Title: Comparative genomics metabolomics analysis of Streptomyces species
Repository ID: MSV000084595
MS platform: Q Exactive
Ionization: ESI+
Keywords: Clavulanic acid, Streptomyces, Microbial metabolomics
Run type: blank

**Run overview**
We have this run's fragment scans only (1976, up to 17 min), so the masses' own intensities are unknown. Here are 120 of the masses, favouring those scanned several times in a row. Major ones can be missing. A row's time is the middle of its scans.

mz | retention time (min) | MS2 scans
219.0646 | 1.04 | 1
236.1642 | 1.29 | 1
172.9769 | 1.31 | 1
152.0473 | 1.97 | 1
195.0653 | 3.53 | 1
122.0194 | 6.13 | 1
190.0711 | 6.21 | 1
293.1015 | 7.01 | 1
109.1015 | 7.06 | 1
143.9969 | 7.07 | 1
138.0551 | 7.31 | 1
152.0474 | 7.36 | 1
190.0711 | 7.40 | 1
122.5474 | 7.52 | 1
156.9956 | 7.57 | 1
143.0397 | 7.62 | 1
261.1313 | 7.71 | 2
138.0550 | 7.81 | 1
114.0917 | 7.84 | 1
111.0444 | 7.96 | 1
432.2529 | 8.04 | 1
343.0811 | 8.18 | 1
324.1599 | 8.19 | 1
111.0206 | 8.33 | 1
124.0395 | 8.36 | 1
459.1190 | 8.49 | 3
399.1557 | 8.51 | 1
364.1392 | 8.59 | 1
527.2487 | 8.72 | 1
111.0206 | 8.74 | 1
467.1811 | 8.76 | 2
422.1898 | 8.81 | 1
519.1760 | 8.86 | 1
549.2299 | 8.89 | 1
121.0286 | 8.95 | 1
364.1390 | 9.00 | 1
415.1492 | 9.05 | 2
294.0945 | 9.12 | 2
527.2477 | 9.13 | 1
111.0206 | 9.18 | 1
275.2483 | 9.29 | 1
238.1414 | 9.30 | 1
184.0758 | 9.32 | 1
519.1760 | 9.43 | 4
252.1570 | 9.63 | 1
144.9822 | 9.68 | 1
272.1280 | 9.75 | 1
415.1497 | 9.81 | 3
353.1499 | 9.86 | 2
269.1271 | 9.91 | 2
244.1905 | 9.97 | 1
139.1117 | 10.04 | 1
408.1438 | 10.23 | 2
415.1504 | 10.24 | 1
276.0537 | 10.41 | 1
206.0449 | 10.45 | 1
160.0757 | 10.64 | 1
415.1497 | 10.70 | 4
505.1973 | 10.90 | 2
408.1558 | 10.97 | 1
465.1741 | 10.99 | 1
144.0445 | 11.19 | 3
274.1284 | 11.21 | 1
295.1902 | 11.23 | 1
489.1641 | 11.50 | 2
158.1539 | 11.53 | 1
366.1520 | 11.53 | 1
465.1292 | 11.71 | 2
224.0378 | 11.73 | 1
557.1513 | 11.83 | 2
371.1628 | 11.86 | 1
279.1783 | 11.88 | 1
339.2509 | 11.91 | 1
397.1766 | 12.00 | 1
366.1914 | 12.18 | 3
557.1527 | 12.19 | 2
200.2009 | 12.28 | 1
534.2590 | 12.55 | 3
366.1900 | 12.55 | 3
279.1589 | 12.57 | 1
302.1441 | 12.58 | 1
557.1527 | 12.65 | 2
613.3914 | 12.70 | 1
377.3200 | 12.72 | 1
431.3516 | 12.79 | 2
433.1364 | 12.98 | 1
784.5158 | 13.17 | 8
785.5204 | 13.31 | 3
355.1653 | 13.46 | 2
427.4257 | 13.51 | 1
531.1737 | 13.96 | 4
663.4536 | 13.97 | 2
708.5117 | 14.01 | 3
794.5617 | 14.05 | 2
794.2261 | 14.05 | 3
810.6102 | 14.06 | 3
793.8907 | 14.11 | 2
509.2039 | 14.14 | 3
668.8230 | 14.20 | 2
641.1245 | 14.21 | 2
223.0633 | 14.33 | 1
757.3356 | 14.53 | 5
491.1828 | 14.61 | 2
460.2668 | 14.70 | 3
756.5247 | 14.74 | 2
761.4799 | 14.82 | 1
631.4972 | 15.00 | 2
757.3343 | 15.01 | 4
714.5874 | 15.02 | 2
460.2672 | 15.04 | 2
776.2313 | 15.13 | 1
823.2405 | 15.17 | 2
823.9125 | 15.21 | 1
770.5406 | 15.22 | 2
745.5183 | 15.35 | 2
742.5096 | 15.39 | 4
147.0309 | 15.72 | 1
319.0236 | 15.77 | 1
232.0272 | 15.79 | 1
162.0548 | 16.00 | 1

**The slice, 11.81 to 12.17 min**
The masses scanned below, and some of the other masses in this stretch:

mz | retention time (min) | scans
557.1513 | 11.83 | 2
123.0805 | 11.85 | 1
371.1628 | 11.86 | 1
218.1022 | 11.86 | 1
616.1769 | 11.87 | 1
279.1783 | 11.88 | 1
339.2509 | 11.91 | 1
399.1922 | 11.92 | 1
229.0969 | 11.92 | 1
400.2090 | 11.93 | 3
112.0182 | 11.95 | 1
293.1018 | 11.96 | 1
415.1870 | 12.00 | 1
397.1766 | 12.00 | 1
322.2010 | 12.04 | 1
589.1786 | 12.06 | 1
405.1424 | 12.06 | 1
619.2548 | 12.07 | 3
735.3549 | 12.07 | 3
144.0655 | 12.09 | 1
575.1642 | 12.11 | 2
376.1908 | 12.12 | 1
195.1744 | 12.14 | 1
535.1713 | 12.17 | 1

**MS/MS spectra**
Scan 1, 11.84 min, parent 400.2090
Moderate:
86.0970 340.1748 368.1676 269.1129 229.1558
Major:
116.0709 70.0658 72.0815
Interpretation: Ion C18H30N3O7+, likely [M+H]+ of C18H29N3O7; structure open. Estimated probability 0.93.
Annotated peaks: m/z 229.1558 C11H21N2O3+; m/z 116.0709 C5H10NO2+; m/z 86.0970 C5H12N+; m/z 72.0815 C4H10N+; m/z 70.0658 C4H8N+

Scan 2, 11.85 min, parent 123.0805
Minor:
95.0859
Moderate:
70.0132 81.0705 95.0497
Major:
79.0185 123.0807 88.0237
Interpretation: Ion C8H11O+, likely [M+H]+ of C8H10O; structure open. Estimated probability 0.96.
Annotated peaks: m/z 123.0807 precursor; m/z 95.0859 C7H11+ (loss of CO); m/z 95.0497 C6H7O+ (loss of C2H4); m/z 81.0705 C6H9+ (loss of C2H2O); m/z 79.0185 C5H3O+ (loss of C3H8)

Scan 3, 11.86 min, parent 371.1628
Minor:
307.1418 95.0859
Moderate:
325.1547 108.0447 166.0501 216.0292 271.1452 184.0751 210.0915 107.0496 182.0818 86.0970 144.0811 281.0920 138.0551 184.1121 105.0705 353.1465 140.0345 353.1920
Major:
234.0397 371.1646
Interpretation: By mass alone: 144.0811 C10H10N+, 140.0345 C6H6NO3+, 138.0551 C7H8NO2+, 108.0447 C6H6NO+, 107.0496 C7H7O+, 105.0705 C8H9+, 86.0970 C5H12N+. No confident formula. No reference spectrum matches.

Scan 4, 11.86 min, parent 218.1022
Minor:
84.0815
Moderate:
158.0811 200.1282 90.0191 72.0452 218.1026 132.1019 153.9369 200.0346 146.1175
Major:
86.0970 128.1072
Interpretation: Ion C9H16NO5+, likely [M+H]+ of C9H15NO5; structure open. Estimated probability 0.93.
Annotated peaks: m/z 218.1026 precursor; m/z 158.0811 C7H12NO3+ (loss of C2H4O2); m/z 146.1175 C7H16NO2+ (loss of C2O3); m/z 132.1019 C6H14NO2+ (loss of C3H2O3); m/z 128.1072 C7H14NO+ (loss of C2H2O4); m/z 90.0191 C2H4NO3+; m/z 86.0970 C5H12N+; m/z 84.0815 C5H10N+; m/z 72.0452 C3H6NO+

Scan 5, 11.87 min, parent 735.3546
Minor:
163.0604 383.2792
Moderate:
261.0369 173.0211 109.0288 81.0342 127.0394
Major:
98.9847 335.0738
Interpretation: Best ion formula, uncertain: C31H60O17P+. Estimated probability 0.81.
Annotated peaks: m/z 383.2792 C22H39O5+; m/z 335.0738 C9H20O11P+; m/z 261.0369 C6H14O9P+; m/z 173.0211 C3H10O6P+; m/z 163.0604 C6H11O5+; m/z 127.0394 C6H7O3+; m/z 109.0288 C6H5O2+; m/z 98.9847 H4O4P+; m/z 81.0342 C5H5O+

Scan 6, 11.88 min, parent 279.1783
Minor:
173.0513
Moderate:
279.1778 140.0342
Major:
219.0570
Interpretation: Ion formula C16H24NO3+; adduct and structure open. What was isolated is the M+1 isotope of that ion.

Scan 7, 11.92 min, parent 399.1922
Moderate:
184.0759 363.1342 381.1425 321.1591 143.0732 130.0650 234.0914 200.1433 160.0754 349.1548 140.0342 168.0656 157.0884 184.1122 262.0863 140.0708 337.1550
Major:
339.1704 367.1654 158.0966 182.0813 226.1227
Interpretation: By mass alone: 168.0656 C8H10NO3+, 158.0966 C11H12N+, 140.0708 C7H10NO2+, 140.0342 C6H6NO3+, 130.0650 C9H8N+. Tentative formulas, best first: C22H27N2O5+ 0.19. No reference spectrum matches.

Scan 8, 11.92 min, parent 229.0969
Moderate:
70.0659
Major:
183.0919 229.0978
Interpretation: Best ion formula, uncertain: C13H13N2O2+. Estimated probability 0.76.
Annotated peaks: m/z 229.0978 precursor; m/z 183.0919 C12H11N2+ (loss of CH2O2); m/z 70.0659 C4H8N+

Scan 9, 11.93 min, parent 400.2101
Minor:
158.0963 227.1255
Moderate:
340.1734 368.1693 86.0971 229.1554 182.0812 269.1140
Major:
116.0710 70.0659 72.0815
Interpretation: By mass alone: 116.0710 C5H10NO2+, 86.0971 C5H12N+, 72.0815 C4H10N+, 70.0659 C4H8N+. Possible markers: 70.0659 (proline immonium). No confident formula. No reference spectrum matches.

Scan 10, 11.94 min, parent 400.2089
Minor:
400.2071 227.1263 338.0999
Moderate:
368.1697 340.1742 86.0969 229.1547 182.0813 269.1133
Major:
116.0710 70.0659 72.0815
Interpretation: Ion C18H30N3O7+, likely [M+H]+ of C18H29N3O7; structure open. Estimated probability 0.93. Class: Carboxylic acids and derivatives.
Annotated peaks: m/z 400.2071 precursor; m/z 269.1133 C12H17N2O5+; m/z 229.1547 C11H21N2O3+; m/z 182.0813 C9H12NO3+; m/z 116.0710 C5H10NO2+; m/z 86.0969 C5H12N+; m/z 72.0815 C4H10N+; m/z 70.0659 C4H8N+

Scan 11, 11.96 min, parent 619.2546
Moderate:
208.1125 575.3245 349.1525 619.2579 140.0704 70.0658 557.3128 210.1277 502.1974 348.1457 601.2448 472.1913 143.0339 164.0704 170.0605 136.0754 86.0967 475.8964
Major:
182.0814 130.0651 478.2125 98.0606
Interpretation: By mass alone: 130.0651 C9H8N+, 98.0606 C5H8NO+, 86.0967 C5H12N+, 70.0658 C4H8N+. Possible markers: 130.0651 (indole methylene). No confident formula. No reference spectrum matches.

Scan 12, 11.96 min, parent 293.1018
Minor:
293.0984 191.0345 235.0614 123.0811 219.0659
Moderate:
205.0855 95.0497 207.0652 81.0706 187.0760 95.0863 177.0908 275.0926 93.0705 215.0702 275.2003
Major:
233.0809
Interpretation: Tentatively LL-Z1640-6, COc1cc(O)c2c(=O)oc(CC(O)CC(C)=O)cc2c1 or a related isomer (C15H16O6, [M+H]+). Estimated probability 0.50.
Annotated peaks: m/z 275.0926 C15H15O5+ (loss of H2O); m/z 235.0614 C12H11O5+ (loss of C3H6O); m/z 233.0809 C13H13O4+ (loss of C2H4O2); m/z 219.0659 C12H11O4+ (loss of C3H6O2); m/z 215.0702 C13H11O3+ (loss of C2H6O3); m/z 207.0652 C11H11O4+ (loss of C4H6O2); m/z 205.0855 C12H13O3+ (loss of C3H4O3); m/z 191.0345 C10H7O4+; m/z 187.0760 C12H11O2+; m/z 177.0908 C11H13O2+; m/z 123.0811 C8H11O+; m/z 95.0863 C7H11+; m/z 95.0497 C6H7O+; m/z 93.0705 C7H9+; m/z 81.0706 C6H9+
Candidates for C15H16O6 [M+H]+, with the chance of each: LL-Z1640-6, COc1cc(O)c2c(=O)oc(CC(O)CC(C)=O)cc2c1: 0.17; Lunatinin C/D, CC(=O)CC(O)Cc1cc2cc(O)c(C)c(O)c2c(=O)o1: 0.10; none of these: 0.73

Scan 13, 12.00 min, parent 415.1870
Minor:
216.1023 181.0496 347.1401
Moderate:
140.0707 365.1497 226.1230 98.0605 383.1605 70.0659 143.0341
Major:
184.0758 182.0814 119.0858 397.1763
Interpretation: Tentative formulas, best first: C22H27N2O6+ 0.72. The first would be C22H26N2O6 as [M+H]+. Under C22H27N2O6+: assigned ions: 397.1763 C22H25N2O5+, 383.1605 C21H23N2O5+, 365.1497 C21H21N2O4+, 347.1401 C21H19N2O3+, 226.1230 C15H16NO+, 216.1023 C13H14NO2+, 184.0758 C12H10NO+, 182.0814 C9H12NO3+, 181.0496 C9H9O4+, 143.0341 C6H7O4+, 140.0707 C7H10NO2+, 119.0858 C9H11+, 98.0605 C5H8NO+, 70.0659 C4H8N+. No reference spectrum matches.

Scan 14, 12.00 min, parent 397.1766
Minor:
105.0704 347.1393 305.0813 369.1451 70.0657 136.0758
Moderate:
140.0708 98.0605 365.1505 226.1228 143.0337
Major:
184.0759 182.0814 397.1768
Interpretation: By mass alone: 140.0708 C7H10NO2+, 98.0605 C5H8NO+. Tentative formulas, best first: C22H25N2O5+ 0.21. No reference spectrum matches.

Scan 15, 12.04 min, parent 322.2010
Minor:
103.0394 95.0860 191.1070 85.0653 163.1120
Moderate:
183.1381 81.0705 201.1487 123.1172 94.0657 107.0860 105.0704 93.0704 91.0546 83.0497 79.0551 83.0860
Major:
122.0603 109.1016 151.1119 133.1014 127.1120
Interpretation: Ion formula C18H28NO4+; adduct and structure open. Estimated probability 0.98.
Annotated peaks: m/z 201.1487 C11H21O3+; m/z 191.1070 C12H15O2+; m/z 183.1381 C11H19O2+; m/z 163.1120 C11H15O+; m/z 151.1119 C10H15O+; m/z 133.1014 C10H13+; m/z 127.1120 C8H15O+; m/z 123.1172 C9H15+; m/z 122.0603 C7H8NO+; m/z 109.1016 C8H13+; m/z 107.0860 C8H11+; m/z 105.0704 C8H9+; m/z 103.0394 C4H7O3+; m/z 95.0860 C7H11+; m/z 94.0657 C6H8N+; m/z 93.0704 C7H9+; m/z 91.0546 C7H7+; m/z 85.0653 C5H9O+; m/z 83.0860 C6H11+; m/z 83.0497 C5H7O+; m/z 81.0705 C6H9+; m/z 79.0551 C6H7+

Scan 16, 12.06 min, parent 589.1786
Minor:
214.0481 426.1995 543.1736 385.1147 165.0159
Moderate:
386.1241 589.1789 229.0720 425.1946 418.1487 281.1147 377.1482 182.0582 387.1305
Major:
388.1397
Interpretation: Tentative formulas, best first: C29H30N2NaO10+ 0.18. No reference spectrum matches.

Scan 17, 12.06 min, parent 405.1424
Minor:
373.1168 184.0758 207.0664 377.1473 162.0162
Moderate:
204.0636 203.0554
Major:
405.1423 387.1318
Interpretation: Ion C21H22N2NaO5+, likely [M+Na]+ of C21H22N2O5; structure open. Estimated probability 0.74.
Annotated peaks: m/z 405.1423 precursor; m/z 387.1318 C21H20N2NaO4+ (loss of H2O); m/z 377.1473 C20H22N2NaO4+ (loss of CO); m/z 373.1168 C20H18N2NaO4+ (loss of CH4O); m/z 207.0664 C11H11O4+; m/z 204.0636 C9H11NNaO3+; m/z 203.0554 C9H10NNaO3+•; m/z 184.0758 C12H10NO+; m/z 162.0162 C6H5NNaO3+

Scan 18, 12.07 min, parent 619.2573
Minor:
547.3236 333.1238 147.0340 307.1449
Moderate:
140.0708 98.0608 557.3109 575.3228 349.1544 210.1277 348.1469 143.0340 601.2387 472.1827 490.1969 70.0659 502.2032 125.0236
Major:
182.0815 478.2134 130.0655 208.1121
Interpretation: By mass alone: 140.0708 C7H10NO2+, 130.0655 C9H8N+, 125.0236 C6H5O3+, 98.0608 C5H8NO+, 70.0659 C4H8N+. Possible markers: 130.0655 (indole methylene). No confident formula. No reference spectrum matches.

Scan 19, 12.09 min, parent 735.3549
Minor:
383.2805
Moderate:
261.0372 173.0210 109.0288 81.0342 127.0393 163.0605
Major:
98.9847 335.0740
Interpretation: Best ion formula, uncertain: C31H60O17P+. Estimated probability 0.81.
Annotated peaks: m/z 383.2805 C22H39O5+; m/z 335.0740 C9H20O11P+; m/z 261.0372 C6H14O9P+; m/z 173.0210 C3H10O6P+; m/z 163.0605 C6H11O5+; m/z 127.0393 C6H7O3+; m/z 109.0288 C6H5O2+; m/z 98.9847 H4O4P+; m/z 81.0342 C5H5O+

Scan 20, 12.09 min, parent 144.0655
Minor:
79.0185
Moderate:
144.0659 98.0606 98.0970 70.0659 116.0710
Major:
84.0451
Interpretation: Ion formula C6H10NO3+; adduct and structure open. Estimated probability 0.99.
Annotated peaks: m/z 144.0659 precursor; m/z 116.0710 C5H10NO2+ (loss of CO); m/z 98.0606 C5H8NO+ (loss of CH2O2); m/z 84.0451 C4H6NO+ (loss of C2H4O2); m/z 79.0185 C5H3O+; m/z 70.0659 C4H8N+ (loss of C2H2O3)
Candidates, with the chance of each: Methyl L-pyroglutamate, COC(=O)C1CCC(O)=N1 as [M+H]+: 0.10; Glutamic acid gamma methyl ester, COC(=O)CCC(N)C(=O)O as [M+H-H2O]+: 0.06; none of these: 0.84

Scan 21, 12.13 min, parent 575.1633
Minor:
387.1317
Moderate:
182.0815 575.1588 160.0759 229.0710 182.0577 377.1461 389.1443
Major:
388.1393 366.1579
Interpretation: Tentative formulas, best first: C28H28N2NaO10+ 0.26. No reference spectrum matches.

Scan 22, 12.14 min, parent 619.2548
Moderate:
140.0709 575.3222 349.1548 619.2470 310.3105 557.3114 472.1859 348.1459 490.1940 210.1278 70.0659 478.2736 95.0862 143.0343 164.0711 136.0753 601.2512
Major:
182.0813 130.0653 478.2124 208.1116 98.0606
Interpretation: By mass alone: 143.0343 C6H7O4+, 140.0709 C7H10NO2+, 130.0653 C9H8N+, 98.0606 C5H8NO+, 95.0862 C7H11+, 70.0659 C4H8N+. Possible markers: 130.0653 (indole methylene). No confident formula. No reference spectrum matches.

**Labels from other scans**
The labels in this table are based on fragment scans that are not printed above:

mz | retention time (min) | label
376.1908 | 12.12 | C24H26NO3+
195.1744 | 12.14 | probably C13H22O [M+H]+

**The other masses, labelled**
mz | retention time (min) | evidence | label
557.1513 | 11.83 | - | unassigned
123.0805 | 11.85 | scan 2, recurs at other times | probably C8H10O [M+H]+ (perhaps background, or a peak's tail)
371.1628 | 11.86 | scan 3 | unassigned
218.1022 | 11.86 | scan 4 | probably C9H15NO5 [M+H]+
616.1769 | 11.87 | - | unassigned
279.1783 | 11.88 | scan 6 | perhaps an isotope peak of C16H24NO3+
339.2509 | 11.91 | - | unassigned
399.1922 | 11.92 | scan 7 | unassigned
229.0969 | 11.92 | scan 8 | tentatively C13H13N2O2+
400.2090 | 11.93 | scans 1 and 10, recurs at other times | probably C18H29N3O7 [M+H]+ (perhaps background, or a peak's tail)
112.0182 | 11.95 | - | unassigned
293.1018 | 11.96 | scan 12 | tentatively LL-Z1640-6 or an isomer, C15H16O6 [M+H]+
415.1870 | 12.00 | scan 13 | unassigned
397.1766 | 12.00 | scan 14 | unassigned
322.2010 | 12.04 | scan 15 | C18H28NO4+
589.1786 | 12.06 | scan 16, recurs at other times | unassigned (perhaps background, or a peak's tail)
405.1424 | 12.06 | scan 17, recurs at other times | probably C21H22N2O5 [M+Na]+ (perhaps background, or a peak's tail)
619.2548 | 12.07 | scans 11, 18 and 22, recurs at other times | unassigned (perhaps background, or a peak's tail)
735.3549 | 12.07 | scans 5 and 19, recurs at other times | tentatively C31H60O17P+ (perhaps background, or a peak's tail)
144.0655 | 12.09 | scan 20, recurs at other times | C6H10NO3+ (perhaps background, or a peak's tail)
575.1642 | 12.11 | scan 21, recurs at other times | unassigned (perhaps background, or a peak's tail)
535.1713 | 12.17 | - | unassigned